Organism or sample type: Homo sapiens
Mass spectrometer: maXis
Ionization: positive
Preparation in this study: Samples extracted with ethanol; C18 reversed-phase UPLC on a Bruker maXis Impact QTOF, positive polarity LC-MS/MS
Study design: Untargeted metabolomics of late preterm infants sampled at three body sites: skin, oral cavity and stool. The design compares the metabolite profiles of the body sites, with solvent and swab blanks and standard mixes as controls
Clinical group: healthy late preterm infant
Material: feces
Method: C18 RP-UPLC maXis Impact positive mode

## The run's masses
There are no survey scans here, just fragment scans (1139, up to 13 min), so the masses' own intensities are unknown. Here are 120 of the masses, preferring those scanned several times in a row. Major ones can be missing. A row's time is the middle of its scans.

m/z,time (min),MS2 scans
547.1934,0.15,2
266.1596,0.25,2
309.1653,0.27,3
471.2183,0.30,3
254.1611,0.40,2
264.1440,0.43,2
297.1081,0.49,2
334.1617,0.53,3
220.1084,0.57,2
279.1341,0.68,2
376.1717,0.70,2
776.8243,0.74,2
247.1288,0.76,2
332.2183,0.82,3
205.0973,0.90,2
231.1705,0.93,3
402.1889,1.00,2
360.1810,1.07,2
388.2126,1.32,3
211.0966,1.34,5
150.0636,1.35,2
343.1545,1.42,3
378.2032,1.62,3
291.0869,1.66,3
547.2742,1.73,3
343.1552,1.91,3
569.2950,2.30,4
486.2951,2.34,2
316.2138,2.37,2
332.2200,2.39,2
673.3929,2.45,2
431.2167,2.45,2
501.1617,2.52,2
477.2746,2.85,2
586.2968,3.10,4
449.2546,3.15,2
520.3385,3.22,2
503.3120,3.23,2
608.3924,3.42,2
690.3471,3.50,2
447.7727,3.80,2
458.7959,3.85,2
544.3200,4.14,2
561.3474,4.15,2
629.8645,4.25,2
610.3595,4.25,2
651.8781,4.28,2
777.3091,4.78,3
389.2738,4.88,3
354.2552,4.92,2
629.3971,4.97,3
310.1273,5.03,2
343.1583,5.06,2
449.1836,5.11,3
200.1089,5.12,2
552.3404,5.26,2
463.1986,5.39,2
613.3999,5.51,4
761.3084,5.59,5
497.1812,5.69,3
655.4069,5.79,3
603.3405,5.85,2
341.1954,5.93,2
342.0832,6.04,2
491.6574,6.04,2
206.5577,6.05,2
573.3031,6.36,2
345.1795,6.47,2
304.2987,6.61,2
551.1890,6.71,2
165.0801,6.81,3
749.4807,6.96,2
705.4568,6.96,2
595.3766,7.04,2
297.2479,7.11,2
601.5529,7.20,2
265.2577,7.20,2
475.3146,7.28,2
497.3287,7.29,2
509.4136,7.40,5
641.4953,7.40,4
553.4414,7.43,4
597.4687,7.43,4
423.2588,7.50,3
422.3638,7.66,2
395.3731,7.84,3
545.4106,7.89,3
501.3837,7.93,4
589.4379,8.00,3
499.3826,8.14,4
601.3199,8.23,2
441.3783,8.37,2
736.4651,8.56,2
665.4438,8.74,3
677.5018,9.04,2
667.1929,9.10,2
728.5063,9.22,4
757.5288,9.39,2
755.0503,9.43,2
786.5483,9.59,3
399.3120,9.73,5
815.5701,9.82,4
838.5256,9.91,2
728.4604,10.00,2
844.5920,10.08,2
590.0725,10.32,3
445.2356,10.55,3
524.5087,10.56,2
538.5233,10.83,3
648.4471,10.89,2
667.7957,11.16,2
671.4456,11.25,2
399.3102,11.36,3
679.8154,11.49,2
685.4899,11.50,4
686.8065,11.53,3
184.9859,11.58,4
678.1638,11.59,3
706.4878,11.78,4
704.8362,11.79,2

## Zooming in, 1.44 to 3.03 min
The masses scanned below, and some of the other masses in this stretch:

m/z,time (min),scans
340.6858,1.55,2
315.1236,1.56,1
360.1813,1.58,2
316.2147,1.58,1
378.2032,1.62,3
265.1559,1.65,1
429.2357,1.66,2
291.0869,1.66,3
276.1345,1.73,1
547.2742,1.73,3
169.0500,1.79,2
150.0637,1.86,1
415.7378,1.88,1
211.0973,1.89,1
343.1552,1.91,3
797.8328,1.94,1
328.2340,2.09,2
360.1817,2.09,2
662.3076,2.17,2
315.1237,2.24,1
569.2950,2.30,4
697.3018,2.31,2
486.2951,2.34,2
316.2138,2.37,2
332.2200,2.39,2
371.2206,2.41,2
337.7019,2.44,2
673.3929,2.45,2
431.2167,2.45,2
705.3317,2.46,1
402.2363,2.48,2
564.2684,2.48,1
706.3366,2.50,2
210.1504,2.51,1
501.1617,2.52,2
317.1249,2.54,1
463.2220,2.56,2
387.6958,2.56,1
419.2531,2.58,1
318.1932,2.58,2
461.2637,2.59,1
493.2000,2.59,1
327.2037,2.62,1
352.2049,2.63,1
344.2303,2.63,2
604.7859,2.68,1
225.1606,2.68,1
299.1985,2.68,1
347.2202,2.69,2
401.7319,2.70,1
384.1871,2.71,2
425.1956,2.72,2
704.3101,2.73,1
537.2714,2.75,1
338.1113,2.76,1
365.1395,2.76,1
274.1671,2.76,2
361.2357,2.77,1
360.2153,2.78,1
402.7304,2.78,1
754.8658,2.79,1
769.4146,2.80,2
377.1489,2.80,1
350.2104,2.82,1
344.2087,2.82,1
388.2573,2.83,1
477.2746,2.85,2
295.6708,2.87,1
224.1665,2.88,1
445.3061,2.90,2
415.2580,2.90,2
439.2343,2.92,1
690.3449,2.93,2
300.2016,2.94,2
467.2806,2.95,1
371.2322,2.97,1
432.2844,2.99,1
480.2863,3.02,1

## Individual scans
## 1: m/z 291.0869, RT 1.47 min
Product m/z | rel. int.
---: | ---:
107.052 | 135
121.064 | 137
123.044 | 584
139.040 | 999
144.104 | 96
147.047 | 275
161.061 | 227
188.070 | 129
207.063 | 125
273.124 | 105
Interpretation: [M+H]+ of C15H14O6, probably epicatechin, Oc1cc(O)c2c(c1)OC(c1ccc(O)c(O)c1)C(O)C2. (p = 0.80).
Peak formulas, by exact mass: 121.064 = C8H9O+ (loss of C7H6O5); 123.044 = C7H7O2+ (loss of C8H8O4); 139.040 = C7H7O3+ (loss of C8H8O3); 161.061 = C10H9O2+ (loss of C5H6O4)
Structure candidates for C15H14O6 [M+H]+, most likely first: 80% epicatechin, Oc1cc(O)c2c(c1)OC(c1ccc(O)c(O)c1)C(O)C2; 20% other

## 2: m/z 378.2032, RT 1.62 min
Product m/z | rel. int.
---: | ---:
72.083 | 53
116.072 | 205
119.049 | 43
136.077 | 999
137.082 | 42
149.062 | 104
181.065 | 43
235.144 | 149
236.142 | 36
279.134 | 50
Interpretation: Likely Tyr-Val-Pro, CC(C)C(NC(=O)C(N)Cc1ccc(O)cc1)C(=O)N1CCCC1C(=O)O or a close isomer (C19H27N3O5, [M+H]+). (p = 0.77). Class: Carboxylic acids and derivatives.
Peak formulas, by exact mass: 72.083 = C4H10N+; 116.072 = C5H10NO2+; 119.049 = C8H7O+; 136.077 = C8H10NO+; 149.062 = C9H9O2+; 181.065 = C13H9O+; 235.144 = C13H19N2O2+ (loss of C6H9NO3); 279.134 = C14H19N2O4+ (loss of C5H9NO)

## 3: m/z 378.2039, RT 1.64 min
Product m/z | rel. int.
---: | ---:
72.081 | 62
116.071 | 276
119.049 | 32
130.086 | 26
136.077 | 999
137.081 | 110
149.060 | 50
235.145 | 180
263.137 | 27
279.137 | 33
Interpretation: Likely Tyr-Val-Pro, CC(C)C(NC(=O)C(N)Cc1ccc(O)cc1)C(=O)N1CCCC1C(=O)O or a close isomer (C19H27N3O5, [M+H]+). (p = 0.78). Class: Carboxylic acids and derivatives.
Peak formulas, by exact mass: 72.081 = C4H10N+; 116.071 = C5H10NO2+; 136.077 = C8H10NO+; 149.060 = C9H9O2+; 235.145 = C13H19N2O2+ (loss of C6H9NO3)

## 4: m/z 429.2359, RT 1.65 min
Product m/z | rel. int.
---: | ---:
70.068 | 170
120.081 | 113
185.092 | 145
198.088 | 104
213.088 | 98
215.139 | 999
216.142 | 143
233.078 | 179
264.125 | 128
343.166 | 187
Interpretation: Likely formula C19H32N4O7 ([M+H]+, ion C19H33N4O7+). This scan alone may not settle the call. (p = 0.86).
Peak formulas, by exact mass: 120.081 = C8H10N+; 185.092 = C8H13N2O3+; 198.088 = C8H12N3O3+; 213.088 = C9H13N2O4+; 215.139 = C10H19N2O3+; 233.078 = C8H13N2O6+ (loss of C11H20N2O); 264.125 = C14H18NO4+ (loss of C5H15N3O3)
Structure candidates for C19H32N4O7 [M+H]+, most likely first: 13% CC(C)C(N)C(=O)NC(CC(=O)O)C(=O)N1CCCC1C(=O)NC(C(=O)O)C(C)C (in silico); 87% other

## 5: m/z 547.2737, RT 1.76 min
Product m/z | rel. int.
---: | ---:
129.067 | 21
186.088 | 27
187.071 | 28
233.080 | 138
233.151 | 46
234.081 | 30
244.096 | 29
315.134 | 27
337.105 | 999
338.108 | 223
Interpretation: Formula candidates: C20H44N4O11P+ 0.11. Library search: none.

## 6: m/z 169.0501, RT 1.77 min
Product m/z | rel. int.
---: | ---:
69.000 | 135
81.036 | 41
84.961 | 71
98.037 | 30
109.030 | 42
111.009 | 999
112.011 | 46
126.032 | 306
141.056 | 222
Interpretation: [M+H]+ of C8H8O4; best candidate, uncertain: 2,6-Dimethoxyquinone, COC1=CC(=O)C=C(OC)C1=O. (p = 0.60). Class: Organooxygen compounds.
Peak formulas, by exact mass: 109.030 = C6H5O2+ (loss of C2H4O2); 111.009 = C5H3O3+ (loss of C3H6O); 141.056 = C7H9O3+ (loss of CO)
Structure candidates for C8H8O4 [M+H]+, most likely first: 60% 2,6-Dimethoxyquinone, COC1=CC(=O)C=C(OC)C1=O; 14% 2,5-Dimethoxy-1,4-benzoquinone, COC1=CC(=O)C(OC)=CC1=O; 5% 4,5-dimethoxycyclohexa-3,5-diene-1,2-dione, COC1=CC(=O)C(=O)C=C1OC; 4% 3,5-dimethoxycyclohexa-3,5-diene-1,2-dione, COC1=CC(=O)C(=O)C(OC)=C1; 17% other

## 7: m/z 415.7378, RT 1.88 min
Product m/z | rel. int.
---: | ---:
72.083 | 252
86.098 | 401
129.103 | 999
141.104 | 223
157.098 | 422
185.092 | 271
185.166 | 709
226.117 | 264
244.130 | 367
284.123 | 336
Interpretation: Small ions: 86.098 C5H12N+, 72.083 C4H10N+. Possible markers: 86.098 (leucine or isoleucine immonium). No formula scored well. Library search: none.

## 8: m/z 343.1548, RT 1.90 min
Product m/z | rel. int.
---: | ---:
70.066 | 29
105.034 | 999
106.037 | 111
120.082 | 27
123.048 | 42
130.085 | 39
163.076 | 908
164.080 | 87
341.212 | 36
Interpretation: [M+H]+ of C20H22O5; best candidate, uncertain: Di(propylene glycol) dibenzoate, CC(COCC(C)OC(=O)c1ccccc1)OC(=O)c1ccccc1. (p = 0.60).
Peak formulas, by exact mass: 105.034 = C7H5O+; 163.076 = C10H11O2+ (loss of C10H12O3)
Structure candidates for C20H22O5 [M+H]+, most likely first: 60% Di(propylene glycol) dibenzoate, CC(COCC(C)OC(=O)c1ccccc1)OC(=O)c1ccccc1; 11% 2-(2-benzoyloxypropoxy)propyl benzoate, CC(COC(=O)c1ccccc1)OCC(C)OC(=O)c1ccccc1; 10% 3-(3-benzoyloxypropoxy)propyl benzoate, O=C(OCCCOCCCOC(=O)c1ccccc1)c1ccccc1; 9% 2-(1-benzoyloxypropan-2-yloxy)propyl benzoate, CC(COC(=O)c1ccccc1)OC(C)COC(=O)c1ccccc1; 10% other

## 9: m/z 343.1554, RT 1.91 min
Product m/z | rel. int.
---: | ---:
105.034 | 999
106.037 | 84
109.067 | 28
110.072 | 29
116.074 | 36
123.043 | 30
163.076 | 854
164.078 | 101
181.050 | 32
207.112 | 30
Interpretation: [M+H]+ of C20H22O5; best candidate, uncertain: Di(propylene glycol) dibenzoate, CC(COCC(C)OC(=O)c1ccccc1)OC(=O)c1ccccc1. (p = 0.60). Class: Benzene and substituted derivatives.
Peak formulas, by exact mass: 105.034 = C7H5O+; 163.076 = C10H11O2+ (loss of C10H12O3)
Structure candidates for C20H22O5 [M+H]+, most likely first: 60% Di(propylene glycol) dibenzoate, CC(COCC(C)OC(=O)c1ccccc1)OC(=O)c1ccccc1; 11% 2-(2-benzoyloxypropoxy)propyl benzoate, CC(COC(=O)c1ccccc1)OCC(C)OC(=O)c1ccccc1; 10% 3-(3-benzoyloxypropoxy)propyl benzoate, O=C(OCCCOCCCOC(=O)c1ccccc1)c1ccccc1; 9% 2-(1-benzoyloxypropan-2-yloxy)propyl benzoate, CC(COC(=O)c1ccccc1)OC(C)COC(=O)c1ccccc1; 10% other

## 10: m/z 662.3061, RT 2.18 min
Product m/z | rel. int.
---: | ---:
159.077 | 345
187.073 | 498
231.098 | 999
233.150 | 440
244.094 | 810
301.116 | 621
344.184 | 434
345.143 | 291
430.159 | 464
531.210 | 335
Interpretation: No formula scored well. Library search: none.

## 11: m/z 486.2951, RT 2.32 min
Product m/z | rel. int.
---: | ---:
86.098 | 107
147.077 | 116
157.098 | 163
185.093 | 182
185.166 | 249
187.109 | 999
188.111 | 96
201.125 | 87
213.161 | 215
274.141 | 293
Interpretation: Likely formula C22H39N5O7 ([M+H]+, ion C22H40N5O7+). (p = 0.97).
Peak formulas, by exact mass: 86.098 = C5H12N+; 147.077 = C5H11N2O3+; 157.098 = C7H13N2O2+; 185.093 = C8H13N2O3+; 185.166 = C10H21N2O+; 187.109 = C8H15N2O3+; 201.125 = C9H17N2O3+; 213.161 = C11H21N2O2+; 274.141 = C11H20N3O5+
Structure candidates for C22H39N5O7 [M+H]+, most likely first: 11% CC(C)CC(NC(=O)C(N)C(C)C)C(=O)NC(CO)C(=O)N1CCCC1C(=O)NC(C)C(=O)O; 3% CCC(C)C(NC(=O)C(N)C(C)C)C(=O)NC(CO)C(=O)N1CCCC1C(=O)NC(C)C(=O)O (in silico); 86% other

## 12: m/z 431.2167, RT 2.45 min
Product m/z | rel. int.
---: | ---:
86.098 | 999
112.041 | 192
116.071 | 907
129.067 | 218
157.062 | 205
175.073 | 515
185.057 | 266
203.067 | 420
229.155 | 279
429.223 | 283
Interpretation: Likely formula C18H30N4O8 ([M+H]+, ion C18H31N4O8+). (p = 0.99). Class: Polypeptides.
Peak formulas, by exact mass: 86.098 = C5H12N+; 112.041 = C5H6NO2+; 116.071 = C5H10NO2+; 129.067 = C5H9N2O2+; 157.062 = C6H9N2O3+; 175.073 = C6H11N2O4+; 185.057 = C7H9N2O4+; 203.067 = C7H11N2O5+; 229.155 = C11H21N2O3+
Structure candidates for C18H30N4O8 [M+H]+, most likely first: 6% CC(C)CC(NC(=O)C(CO)NC(=O)C(N)CC(=O)O)C(=O)N1CCCC1C(=O)O (in silico); 4% CCC(C)C(NC(=O)C(CO)NC(=O)C(N)CC(=O)O)C(=O)N1CCCC1C(=O)O (in silico); 90% other

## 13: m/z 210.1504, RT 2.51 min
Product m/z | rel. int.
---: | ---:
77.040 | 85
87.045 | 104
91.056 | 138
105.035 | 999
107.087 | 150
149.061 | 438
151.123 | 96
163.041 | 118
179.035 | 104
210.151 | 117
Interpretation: Small ions: 107.087 C8H11+, 87.045 C4H7O2+. Formula candidates: C12H20NO2+ 0.30. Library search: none.

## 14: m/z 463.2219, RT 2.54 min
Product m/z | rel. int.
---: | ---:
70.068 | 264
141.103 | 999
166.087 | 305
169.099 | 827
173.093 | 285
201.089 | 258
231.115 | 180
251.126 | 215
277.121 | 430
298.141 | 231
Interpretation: Likely formula C22H30N4O7 ([M+H]+, ion C22H31N4O7+). (p = 0.97). Class: Polypeptides.
Peak formulas, by exact mass: 141.103 = C7H13N2O+; 166.087 = C9H12NO2+; 169.099 = C8H13N2O2+; 173.093 = C7H13N2O3+; 201.089 = C8H13N2O4+; 298.141 = C13H20N3O5+ (loss of C9H11NO2)
Structure candidates for C22H30N4O7 [M+H]+, most likely first: 21% CC(NC(=O)C1CCCN1)C(=O)NC(CCC(=O)O)C(=O)NC(Cc1ccccc1)C(=O)O (in silico); 79% other

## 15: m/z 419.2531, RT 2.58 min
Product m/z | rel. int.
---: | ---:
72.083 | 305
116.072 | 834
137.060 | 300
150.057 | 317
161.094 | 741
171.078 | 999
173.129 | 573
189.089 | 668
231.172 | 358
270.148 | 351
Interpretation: [M+H]+ of C18H34N4O7; a weak lead is CC(C)CC(NC(=O)C(NC(=O)C(NC(=O)C(N)CO)C(C)O)C(C)C)C(=O)O or something close to it. (p = 0.51).
Peak formulas, by exact mass: 72.083 = C4H10N+; 116.072 = C5H10NO2+; 137.060 = C8H9O2+; 150.057 = C8H8NO2+; 161.094 = C6H13N2O3+; 171.078 = C7H11N2O3+; 173.129 = C8H17N2O2+; 189.089 = C7H13N2O4+; 231.172 = C11H23N2O3+ (loss of C7H12N2O4)
Structure candidates for C18H34N4O7 [M+H]+, most likely first: 22% CC(C)CC(NC(=O)C(NC(=O)C(NC(=O)C(N)CO)C(C)O)C(C)C)C(=O)O; 4% CCC(C)C(NC(=O)C(NC(=O)C(NC(=O)C(N)CO)C(C)O)C(C)C)C(=O)O (in silico); 74% other

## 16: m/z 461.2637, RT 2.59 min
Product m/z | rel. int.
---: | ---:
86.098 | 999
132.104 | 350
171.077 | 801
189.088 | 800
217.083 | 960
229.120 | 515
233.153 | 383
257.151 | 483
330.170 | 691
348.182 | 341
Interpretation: Likely formula C20H36N4O8 ([M+H]+, ion C20H37N4O8+). This scan alone may not settle the call. (p = 0.91).
Peak formulas, by exact mass: 86.098 = C5H12N+; 132.104 = C6H14NO2+; 171.077 = C7H11N2O3+; 189.088 = C7H13N2O4+; 217.083 = C8H13N2O5+; 229.120 = C10H17N2O4+; 257.151 = C12H21N2O4+; 348.182 = C19H26NO5+

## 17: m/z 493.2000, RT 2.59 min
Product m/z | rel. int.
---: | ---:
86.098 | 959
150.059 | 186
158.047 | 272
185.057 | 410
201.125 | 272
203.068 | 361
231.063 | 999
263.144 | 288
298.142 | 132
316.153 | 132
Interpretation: Likely formula C19H32N4O9S ([M+H]+, ion C19H33N4O9S+). (p = 0.97).
Peak formulas, by exact mass: 86.098 = C5H12N+; 150.059 = C5H12NO2S+; 158.047 = C6H8NO4+; 185.057 = C7H9N2O4+; 201.125 = C9H17N2O3+; 203.068 = C7H11N2O5+
Structure candidates for C19H32N4O9S [M+H]+, most likely first: 7% CSCCC(NC(=O)C(CC(C)C)NC(=O)C(CC(=O)O)NC(=O)C(N)CC(=O)O)C(=O)O (in silico); 5% CCC(C)C(NC(=O)C(CC(=O)O)NC(=O)C(N)CC(=O)O)C(=O)NC(CCSC)C(=O)O (in silico); 88% other

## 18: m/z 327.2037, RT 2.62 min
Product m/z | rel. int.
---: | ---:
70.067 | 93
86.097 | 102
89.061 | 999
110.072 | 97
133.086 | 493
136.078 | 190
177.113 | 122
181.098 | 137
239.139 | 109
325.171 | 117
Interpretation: Small ions: 89.061 C4H9O2+, 86.097 C5H12N+, 70.067 C4H8N+. Possible markers: 89.061 (polyethylene glycol unit). Formula candidates: C15H27N4O4+ 0.16. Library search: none.

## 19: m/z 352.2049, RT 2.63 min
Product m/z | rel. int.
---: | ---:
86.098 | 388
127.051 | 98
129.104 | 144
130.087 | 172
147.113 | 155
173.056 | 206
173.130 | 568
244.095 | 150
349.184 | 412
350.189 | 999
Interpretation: Small ions: 86.098 C5H12N+. Possible markers: 86.098 (leucine or isoleucine immonium). Formula candidates: C18H30N3O2S+ 0.09. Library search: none.

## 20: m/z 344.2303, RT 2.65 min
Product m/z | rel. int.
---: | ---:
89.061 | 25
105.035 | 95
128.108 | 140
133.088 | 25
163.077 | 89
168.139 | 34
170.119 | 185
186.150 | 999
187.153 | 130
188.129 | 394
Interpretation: Best ion formula, uncertain: C14H34NO8+. (p = 0.76). Class: Organooxygen compounds.
Peak formulas, by exact mass: 105.035 = C7H5O+; 163.077 = C10H11O2+; 170.119 = C9H16NO2+; 186.150 = C10H20NO2+; 188.129 = C9H18NO3+

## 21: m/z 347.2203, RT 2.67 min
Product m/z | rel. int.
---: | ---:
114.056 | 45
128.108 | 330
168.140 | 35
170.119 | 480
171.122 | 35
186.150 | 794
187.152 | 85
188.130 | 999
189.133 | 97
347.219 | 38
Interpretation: Likely formula C16H30N2O6 ([M+H]+, ion C16H31N2O6+). (p = 0.90). Class: Carboxylic acids and derivatives. This scan alone may not settle the call.
Peak formulas, by exact mass: 114.056 = C5H8NO2+; 128.108 = C7H14NO+; 170.119 = C9H16NO2+ (loss of C7H15NO4); 186.150 = C10H20NO2+ (loss of C6H11NO4); 188.130 = C9H18NO3+ (loss of C7H13NO3); 347.219 = precursor

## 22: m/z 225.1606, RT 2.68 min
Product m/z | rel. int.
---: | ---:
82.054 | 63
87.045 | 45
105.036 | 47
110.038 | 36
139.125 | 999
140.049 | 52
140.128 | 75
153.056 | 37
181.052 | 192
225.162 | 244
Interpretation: Likely formula C12H20N2O2 ([M+H]+, ion C12H21N2O2+). This scan alone may not settle the call. (p = 0.71).
Peak formulas, by exact mass: 87.045 = C4H7O2+ (loss of C8H14N2); 139.125 = C8H15N2+ (loss of C4H6O2); 225.162 = precursor

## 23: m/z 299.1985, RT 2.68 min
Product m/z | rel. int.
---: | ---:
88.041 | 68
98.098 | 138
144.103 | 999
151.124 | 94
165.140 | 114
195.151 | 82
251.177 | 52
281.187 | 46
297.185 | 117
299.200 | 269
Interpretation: Formula candidates: C15H27N2O4+ 0.72. Top candidate: [M+H]+ of C15H26N2O4. Assuming C15H27N2O4+: peaks explained: 281.187 C15H25N2O3+, 251.177 C14H23N2O2+, 195.151 C11H19N2O+, 165.140 C10H17N2+, 151.124 C9H15N2+, 144.103 C7H14NO2+, 98.098 C6H12N+, 88.041 C3H6NO2+. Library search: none.

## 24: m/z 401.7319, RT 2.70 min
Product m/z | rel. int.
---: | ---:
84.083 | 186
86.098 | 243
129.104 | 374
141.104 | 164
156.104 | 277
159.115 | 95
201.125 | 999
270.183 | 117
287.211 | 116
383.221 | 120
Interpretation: Small ions: 86.098 C5H12N+, 84.083 C5H10N+. Possible markers: 86.098 (leucine or isoleucine immonium), 84.083 (lysine or pipecolate immonium). No formula scored well. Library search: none.

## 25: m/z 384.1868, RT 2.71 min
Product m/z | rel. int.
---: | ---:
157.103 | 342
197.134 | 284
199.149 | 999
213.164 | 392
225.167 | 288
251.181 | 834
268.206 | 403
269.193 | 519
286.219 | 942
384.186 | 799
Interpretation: Likely formula C19H29NO5S ([M+H]+, ion C19H30NO5S+). (p = 0.86). Class: Steroids and steroid derivatives.
Peak formulas, by exact mass: 157.103 = C12H13+; 197.134 = C15H17+; 199.149 = C15H19+ (loss of C4H11NO5S); 213.164 = C16H21+ (loss of C3H9NO5S); 251.181 = C16H27S+ (loss of C3H3NO5); 269.193 = C16H29OS+ (loss of C3HNO4); 286.219 = C19H28NO+ (loss of H2O4S); 384.186 = precursor

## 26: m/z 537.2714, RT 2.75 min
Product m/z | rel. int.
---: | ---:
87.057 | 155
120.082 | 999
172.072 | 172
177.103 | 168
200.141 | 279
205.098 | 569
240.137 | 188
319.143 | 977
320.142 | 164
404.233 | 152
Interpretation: Formula candidates: C32H38N2NaO4+ 0.53; C29H37N4O6+ 0.19. Top candidate: [M+Na]+ of C32H38N2O4. Assuming C32H38N2NaO4+: assigned ions: 200.141 C12H19NNa+, 172.072 C9H11NNaO+, 120.082 C8H10N+, 87.057 C3H7N2O+. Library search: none.

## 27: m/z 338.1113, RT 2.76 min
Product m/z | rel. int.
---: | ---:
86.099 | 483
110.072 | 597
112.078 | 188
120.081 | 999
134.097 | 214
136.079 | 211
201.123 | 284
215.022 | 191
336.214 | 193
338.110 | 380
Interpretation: No formula scored well. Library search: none.

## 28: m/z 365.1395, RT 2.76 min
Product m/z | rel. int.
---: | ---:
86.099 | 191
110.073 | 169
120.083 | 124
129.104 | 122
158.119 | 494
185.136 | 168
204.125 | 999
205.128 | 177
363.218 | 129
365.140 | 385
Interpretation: Small ions: 86.099 C5H12N+. Possible markers: 86.099 (leucine or isoleucine immonium). No formula scored well. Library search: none.

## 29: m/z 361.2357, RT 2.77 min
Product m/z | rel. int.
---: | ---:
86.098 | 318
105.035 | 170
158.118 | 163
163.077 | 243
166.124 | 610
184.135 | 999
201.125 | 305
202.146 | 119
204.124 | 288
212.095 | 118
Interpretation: Likely formula C17H32N2O6 ([M+H]+, ion C17H33N2O6+). (p = 0.88).
Peak formulas, by exact mass: 86.098 = C5H12N+; 105.035 = C7H5O+; 158.118 = C8H16NO2+; 163.077 = C10H11O2+; 166.124 = C10H16NO+ (loss of C7H17NO5); 184.135 = C10H18NO2+ (loss of C7H15NO4); 201.125 = C9H17N2O3+ (loss of C8H16O3); 202.146 = C10H20NO3+ (loss of C7H13NO3); 204.124 = C9H18NO4+ (loss of C8H15NO2)

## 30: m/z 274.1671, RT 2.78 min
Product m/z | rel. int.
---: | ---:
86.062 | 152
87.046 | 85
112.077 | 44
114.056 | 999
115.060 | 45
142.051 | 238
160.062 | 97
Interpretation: Likely formula C13H23NO5 ([M+H]+, ion C13H24NO5+). (p = 0.97). Class: Carboxylic acids and derivatives.
Peak formulas, by exact mass: 86.062 = C4H8NO+ (loss of C9H16O4); 87.046 = C4H7O2+ (loss of C9H17NO3); 112.077 = C6H10NO+ (loss of C7H14O4); 114.056 = C5H8NO2+ (loss of C8H16O3); 142.051 = C6H8NO3+ (loss of C7H16O2); 160.062 = C6H10NO4+ (loss of C7H14O)
Structure candidates for C13H23NO5 [M+H]+, most likely first: 21% CCCCCC(=O)CC(NCCCC(=O)O)C(=O)O (in silico); 79% other

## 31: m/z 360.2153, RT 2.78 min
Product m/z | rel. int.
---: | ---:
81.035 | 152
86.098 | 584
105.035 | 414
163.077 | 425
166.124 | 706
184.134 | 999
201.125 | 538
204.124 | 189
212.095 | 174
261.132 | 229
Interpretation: Likely formula C16H29N3O6 ([M+H]+, ion C16H30N3O6+). (p = 0.82).
Peak formulas, by exact mass: 81.035 = C5H5O+; 86.098 = C5H12N+; 105.035 = C7H5O+; 163.077 = C10H11O2+; 166.124 = C10H16NO+ (loss of C6H14N2O5); 184.134 = C10H18NO2+ (loss of C6H12N2O4); 201.125 = C9H17N2O3+ (loss of C7H13NO3); 204.124 = C9H18NO4+ (loss of C7H12N2O2); 261.132 = C12H21O6+ (loss of C4H9N3)

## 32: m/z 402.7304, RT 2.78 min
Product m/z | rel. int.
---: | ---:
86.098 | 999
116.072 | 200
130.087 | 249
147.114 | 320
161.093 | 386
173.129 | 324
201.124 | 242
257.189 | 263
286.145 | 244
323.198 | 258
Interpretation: Small ions: 116.072 C5H10NO2+, 86.098 C5H12N+. Possible markers: 86.098 (leucine or isoleucine immonium). No formula scored well. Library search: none.

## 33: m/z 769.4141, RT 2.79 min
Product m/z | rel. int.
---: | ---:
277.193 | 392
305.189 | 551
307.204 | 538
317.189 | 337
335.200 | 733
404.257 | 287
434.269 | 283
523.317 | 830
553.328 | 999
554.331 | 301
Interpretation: No formula scored well. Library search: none.

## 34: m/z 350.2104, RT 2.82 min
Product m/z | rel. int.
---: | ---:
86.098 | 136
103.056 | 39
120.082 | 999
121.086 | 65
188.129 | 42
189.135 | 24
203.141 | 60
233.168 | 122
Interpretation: Likely formula C18H27N3O4 ([M+H]+, ion C18H28N3O4+). (p = 0.97).
Peak formulas, by exact mass: 86.098 = C5H12N+; 120.082 = C8H10N+; 188.129 = C9H18NO3+ (loss of C9H10N2O); 203.141 = C9H19N2O3+ (loss of C9H9NO); 233.168 = C14H21N2O+ (loss of C4H7NO3)
Structure candidates for C18H27N3O4 [M+H]+, most likely first: 14% Phe-Leu-Ala, CC(C)CC(NC(=O)C(N)Cc1ccccc1)C(=O)NC(C)C(=O)O; 7% Phe-Ala-Ile, CCC(C)C(NC(=O)C(C)NC(=O)C(N)Cc1ccccc1)C(=O)O; 6% Phe-Ile-Ala, CCC(C)C(NC(=O)C(N)Cc1ccccc1)C(=O)NC(C)C(=O)O; 73% other

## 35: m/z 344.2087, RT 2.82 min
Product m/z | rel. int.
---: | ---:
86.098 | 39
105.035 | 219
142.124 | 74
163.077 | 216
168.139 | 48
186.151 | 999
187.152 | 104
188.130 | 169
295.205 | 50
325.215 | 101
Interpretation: Best ion formula, uncertain: C17H30NO6+. Another ion of the same compound would help confirm this. (p = 0.84).
Peak formulas, by exact mass: 105.035 = C7H5O+; 142.124 = C8H16NO+; 163.077 = C10H11O2+; 168.139 = C10H18NO+ (loss of C7H12O5); 186.151 = C10H20NO2+ (loss of C7H10O4); 188.130 = C9H18NO3+ (loss of C8H12O3)

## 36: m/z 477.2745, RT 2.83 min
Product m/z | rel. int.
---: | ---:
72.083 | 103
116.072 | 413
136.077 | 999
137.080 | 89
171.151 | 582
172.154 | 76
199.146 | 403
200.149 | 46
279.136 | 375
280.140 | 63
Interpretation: Likely formula C24H36N4O6 ([M+H]+, ion C24H37N4O6+). (p = 1.00).
Peak formulas, by exact mass: 116.072 = C5H10NO2+; 136.077 = C8H10NO+; 171.151 = C9H19N2O+; 199.146 = C10H19N2O2+; 279.136 = C14H19N2O4+ (loss of C10H18N2O2)
Structure candidates for C24H36N4O6 [M+H]+, most likely first: 22% CC(C)C(N)C(=O)NC(C(=O)NC(Cc1ccc(O)cc1)C(=O)N1CCCC1C(=O)O)C(C)C (in silico); 78% other

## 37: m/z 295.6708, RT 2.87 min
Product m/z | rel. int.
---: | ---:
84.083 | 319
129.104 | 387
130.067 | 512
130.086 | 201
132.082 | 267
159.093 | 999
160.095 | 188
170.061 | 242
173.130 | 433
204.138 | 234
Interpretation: Small ions: 84.083 C5H10N+. Possible markers: 84.083 (lysine or pipecolate immonium). No formula scored well. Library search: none.

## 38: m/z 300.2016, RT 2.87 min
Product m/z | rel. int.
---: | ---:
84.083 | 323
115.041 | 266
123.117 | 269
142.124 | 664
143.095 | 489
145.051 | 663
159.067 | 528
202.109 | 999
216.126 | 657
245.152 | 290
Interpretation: Small ions: 84.083 C5H10N+. Possible markers: 84.083 (lysine or pipecolate immonium). No formula scored well. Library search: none.

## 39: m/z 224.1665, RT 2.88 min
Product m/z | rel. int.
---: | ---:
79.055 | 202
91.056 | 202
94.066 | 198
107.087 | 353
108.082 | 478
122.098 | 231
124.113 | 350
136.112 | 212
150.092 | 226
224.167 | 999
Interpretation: Best ion formula, uncertain: C13H22NO2+. (p = 0.55).
Peak formulas, by exact mass: 79.055 = C6H7+ (loss of C7H15NO2); 91.056 = C7H7+ (loss of C6H15NO2); 94.066 = C6H8N+ (loss of C7H14O2); 107.087 = C8H11+ (loss of C5H11NO2); 108.082 = C7H10N+ (loss of C6H12O2); 122.098 = C8H12N+ (loss of C5H10O2); 124.113 = C8H14N+ (loss of C5H8O2); 136.112 = C9H14N+ (loss of C4H8O2); 150.092 = C9H12NO+ (loss of C4H10O); 224.167 = precursor

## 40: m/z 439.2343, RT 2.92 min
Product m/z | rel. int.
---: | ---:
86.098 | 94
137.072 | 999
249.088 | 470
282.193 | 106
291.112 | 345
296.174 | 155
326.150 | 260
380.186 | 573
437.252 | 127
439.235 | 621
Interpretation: Formula candidates: C24H31N4O4+ 0.63. Top candidate: [M+H]+ of C24H30N4O4. Assuming C24H31N4O4+: assigned product ions: 380.186 C23H26NO4+, 326.150 C18H20N3O3+, 249.088 C12H13N2O4+, 137.072 C7H9N2O+, 86.098 C5H12N+. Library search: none.

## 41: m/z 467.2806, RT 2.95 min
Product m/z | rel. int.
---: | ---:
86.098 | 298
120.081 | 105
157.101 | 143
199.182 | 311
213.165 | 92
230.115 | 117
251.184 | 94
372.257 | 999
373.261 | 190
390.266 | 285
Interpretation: Best ion formula, uncertain: C21H40N4NaO6+. Another ion of the same compound would help confirm this. (p = 0.61).
Peak formulas, by exact mass: 86.098 = C5H12N+; 120.081 = C8H10N+; 199.182 = C11H23N2O+; 213.165 = C16H21+

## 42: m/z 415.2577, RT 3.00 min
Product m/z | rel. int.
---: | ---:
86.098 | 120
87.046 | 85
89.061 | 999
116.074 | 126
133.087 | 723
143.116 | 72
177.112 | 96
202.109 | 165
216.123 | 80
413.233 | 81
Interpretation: Small ions: 89.061 C4H9O2+, 87.046 C4H7O2+, 86.098 C5H12N+. Possible markers: 89.061 (polyethylene glycol unit). No formula scored well. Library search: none.

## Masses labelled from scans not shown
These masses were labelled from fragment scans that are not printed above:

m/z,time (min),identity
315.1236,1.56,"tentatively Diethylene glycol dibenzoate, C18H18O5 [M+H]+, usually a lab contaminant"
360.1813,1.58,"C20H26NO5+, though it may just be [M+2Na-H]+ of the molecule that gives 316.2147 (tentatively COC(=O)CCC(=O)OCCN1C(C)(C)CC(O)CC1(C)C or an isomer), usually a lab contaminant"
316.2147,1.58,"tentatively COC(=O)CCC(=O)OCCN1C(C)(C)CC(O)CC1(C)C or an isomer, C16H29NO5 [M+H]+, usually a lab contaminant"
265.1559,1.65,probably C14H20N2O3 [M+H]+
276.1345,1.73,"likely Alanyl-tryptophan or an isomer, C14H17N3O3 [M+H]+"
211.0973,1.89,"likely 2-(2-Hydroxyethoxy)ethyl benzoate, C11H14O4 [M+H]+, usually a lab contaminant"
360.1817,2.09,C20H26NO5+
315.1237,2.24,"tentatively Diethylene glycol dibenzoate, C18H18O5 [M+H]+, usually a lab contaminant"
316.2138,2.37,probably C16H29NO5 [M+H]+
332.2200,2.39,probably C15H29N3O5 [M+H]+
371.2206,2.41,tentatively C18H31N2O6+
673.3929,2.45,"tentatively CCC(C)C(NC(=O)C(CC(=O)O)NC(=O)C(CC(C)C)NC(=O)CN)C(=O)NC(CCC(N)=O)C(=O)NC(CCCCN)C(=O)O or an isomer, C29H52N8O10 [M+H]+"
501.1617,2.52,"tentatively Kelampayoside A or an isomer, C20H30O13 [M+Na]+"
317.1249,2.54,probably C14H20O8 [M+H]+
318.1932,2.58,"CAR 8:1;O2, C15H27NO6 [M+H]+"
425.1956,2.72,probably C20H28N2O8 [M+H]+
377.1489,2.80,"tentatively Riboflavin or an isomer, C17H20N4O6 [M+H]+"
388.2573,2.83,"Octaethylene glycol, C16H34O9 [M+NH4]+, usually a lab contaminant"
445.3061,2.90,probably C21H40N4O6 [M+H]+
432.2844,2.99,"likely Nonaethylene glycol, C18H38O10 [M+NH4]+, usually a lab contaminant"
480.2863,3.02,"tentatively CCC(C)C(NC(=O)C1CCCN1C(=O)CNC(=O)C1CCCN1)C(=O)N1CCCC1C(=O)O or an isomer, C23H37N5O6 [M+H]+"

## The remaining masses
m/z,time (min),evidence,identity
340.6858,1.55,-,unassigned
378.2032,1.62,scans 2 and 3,"likely Tyr-Val-Pro or an isomer, C19H27N3O5 [M+H]+"
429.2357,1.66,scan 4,probably C19H32N4O7 [M+H]+
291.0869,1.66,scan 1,"likely epicatechin, C15H14O6 [M+H]+"
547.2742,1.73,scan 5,unassigned
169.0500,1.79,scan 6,"tentatively 2,6-Dimethoxyquinone, C8H8O4 [M+H]+"
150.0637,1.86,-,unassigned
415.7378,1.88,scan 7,unassigned
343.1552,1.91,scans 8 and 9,"tentatively Di(propylene glycol) dibenzoate, C20H22O5 [M+H]+, usually a lab contaminant"
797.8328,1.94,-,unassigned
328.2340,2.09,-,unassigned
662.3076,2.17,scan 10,unassigned
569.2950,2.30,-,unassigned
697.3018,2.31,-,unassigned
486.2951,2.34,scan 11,probably C22H39N5O7 [M+H]+
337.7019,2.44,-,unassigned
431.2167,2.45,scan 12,probably C18H30N4O8 [M+H]+
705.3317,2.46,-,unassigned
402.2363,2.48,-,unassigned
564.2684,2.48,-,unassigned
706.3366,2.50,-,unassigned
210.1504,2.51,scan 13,unassigned
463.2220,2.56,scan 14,probably C22H30N4O7 [M+H]+
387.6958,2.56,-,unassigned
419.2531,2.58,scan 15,"tentatively CC(C)CC(NC(=O)C(NC(=O)C(NC(=O)C(N)CO)C(C)O)C(C)C)C(=O)O or an isomer, C18H34N4O7 [M+H]+"
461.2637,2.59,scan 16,probably C20H36N4O8 [M+H]+
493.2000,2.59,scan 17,probably C19H32N4O9S [M+H]+
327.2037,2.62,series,"probably a PEG-type polymer or detergent, one of a series 44.026 Da apart in neutral mass"
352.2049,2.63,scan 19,unassigned
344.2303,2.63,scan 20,tentatively C14H34NO8+
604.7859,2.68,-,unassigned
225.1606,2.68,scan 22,probably C12H20N2O2 [M+H]+
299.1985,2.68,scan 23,unassigned
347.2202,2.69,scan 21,probably C16H30N2O6 [M+H]+
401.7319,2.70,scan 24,unassigned
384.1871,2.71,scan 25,probably C19H29NO5S [M+H]+
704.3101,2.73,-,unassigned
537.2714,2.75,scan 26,unassigned
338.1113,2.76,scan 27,unassigned
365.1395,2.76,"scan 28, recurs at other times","unassigned (perhaps background, or a peak's tail)"
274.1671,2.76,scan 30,probably C13H23NO5 [M+H]+
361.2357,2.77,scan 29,probably C17H32N2O6 [M+H]+
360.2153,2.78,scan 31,probably C16H29N3O6 [M+H]+
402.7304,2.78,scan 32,unassigned
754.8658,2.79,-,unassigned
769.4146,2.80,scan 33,unassigned
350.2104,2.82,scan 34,probably C18H27N3O4 [M+H]+
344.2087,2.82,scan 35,tentatively C17H30NO6+
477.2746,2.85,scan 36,probably C24H36N4O6 [M+H]+
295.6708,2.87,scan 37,unassigned
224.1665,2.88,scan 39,tentatively C13H22NO2+
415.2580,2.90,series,"probably a PEG-type polymer or detergent, one of a series 44.026 Da apart in neutral mass"
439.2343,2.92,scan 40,unassigned
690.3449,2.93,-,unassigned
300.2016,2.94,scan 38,unassigned
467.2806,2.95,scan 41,tentatively C21H40N4NaO6+
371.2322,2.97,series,"probably a PEG-type polymer or detergent, one of a series 44.026 Da apart in neutral mass"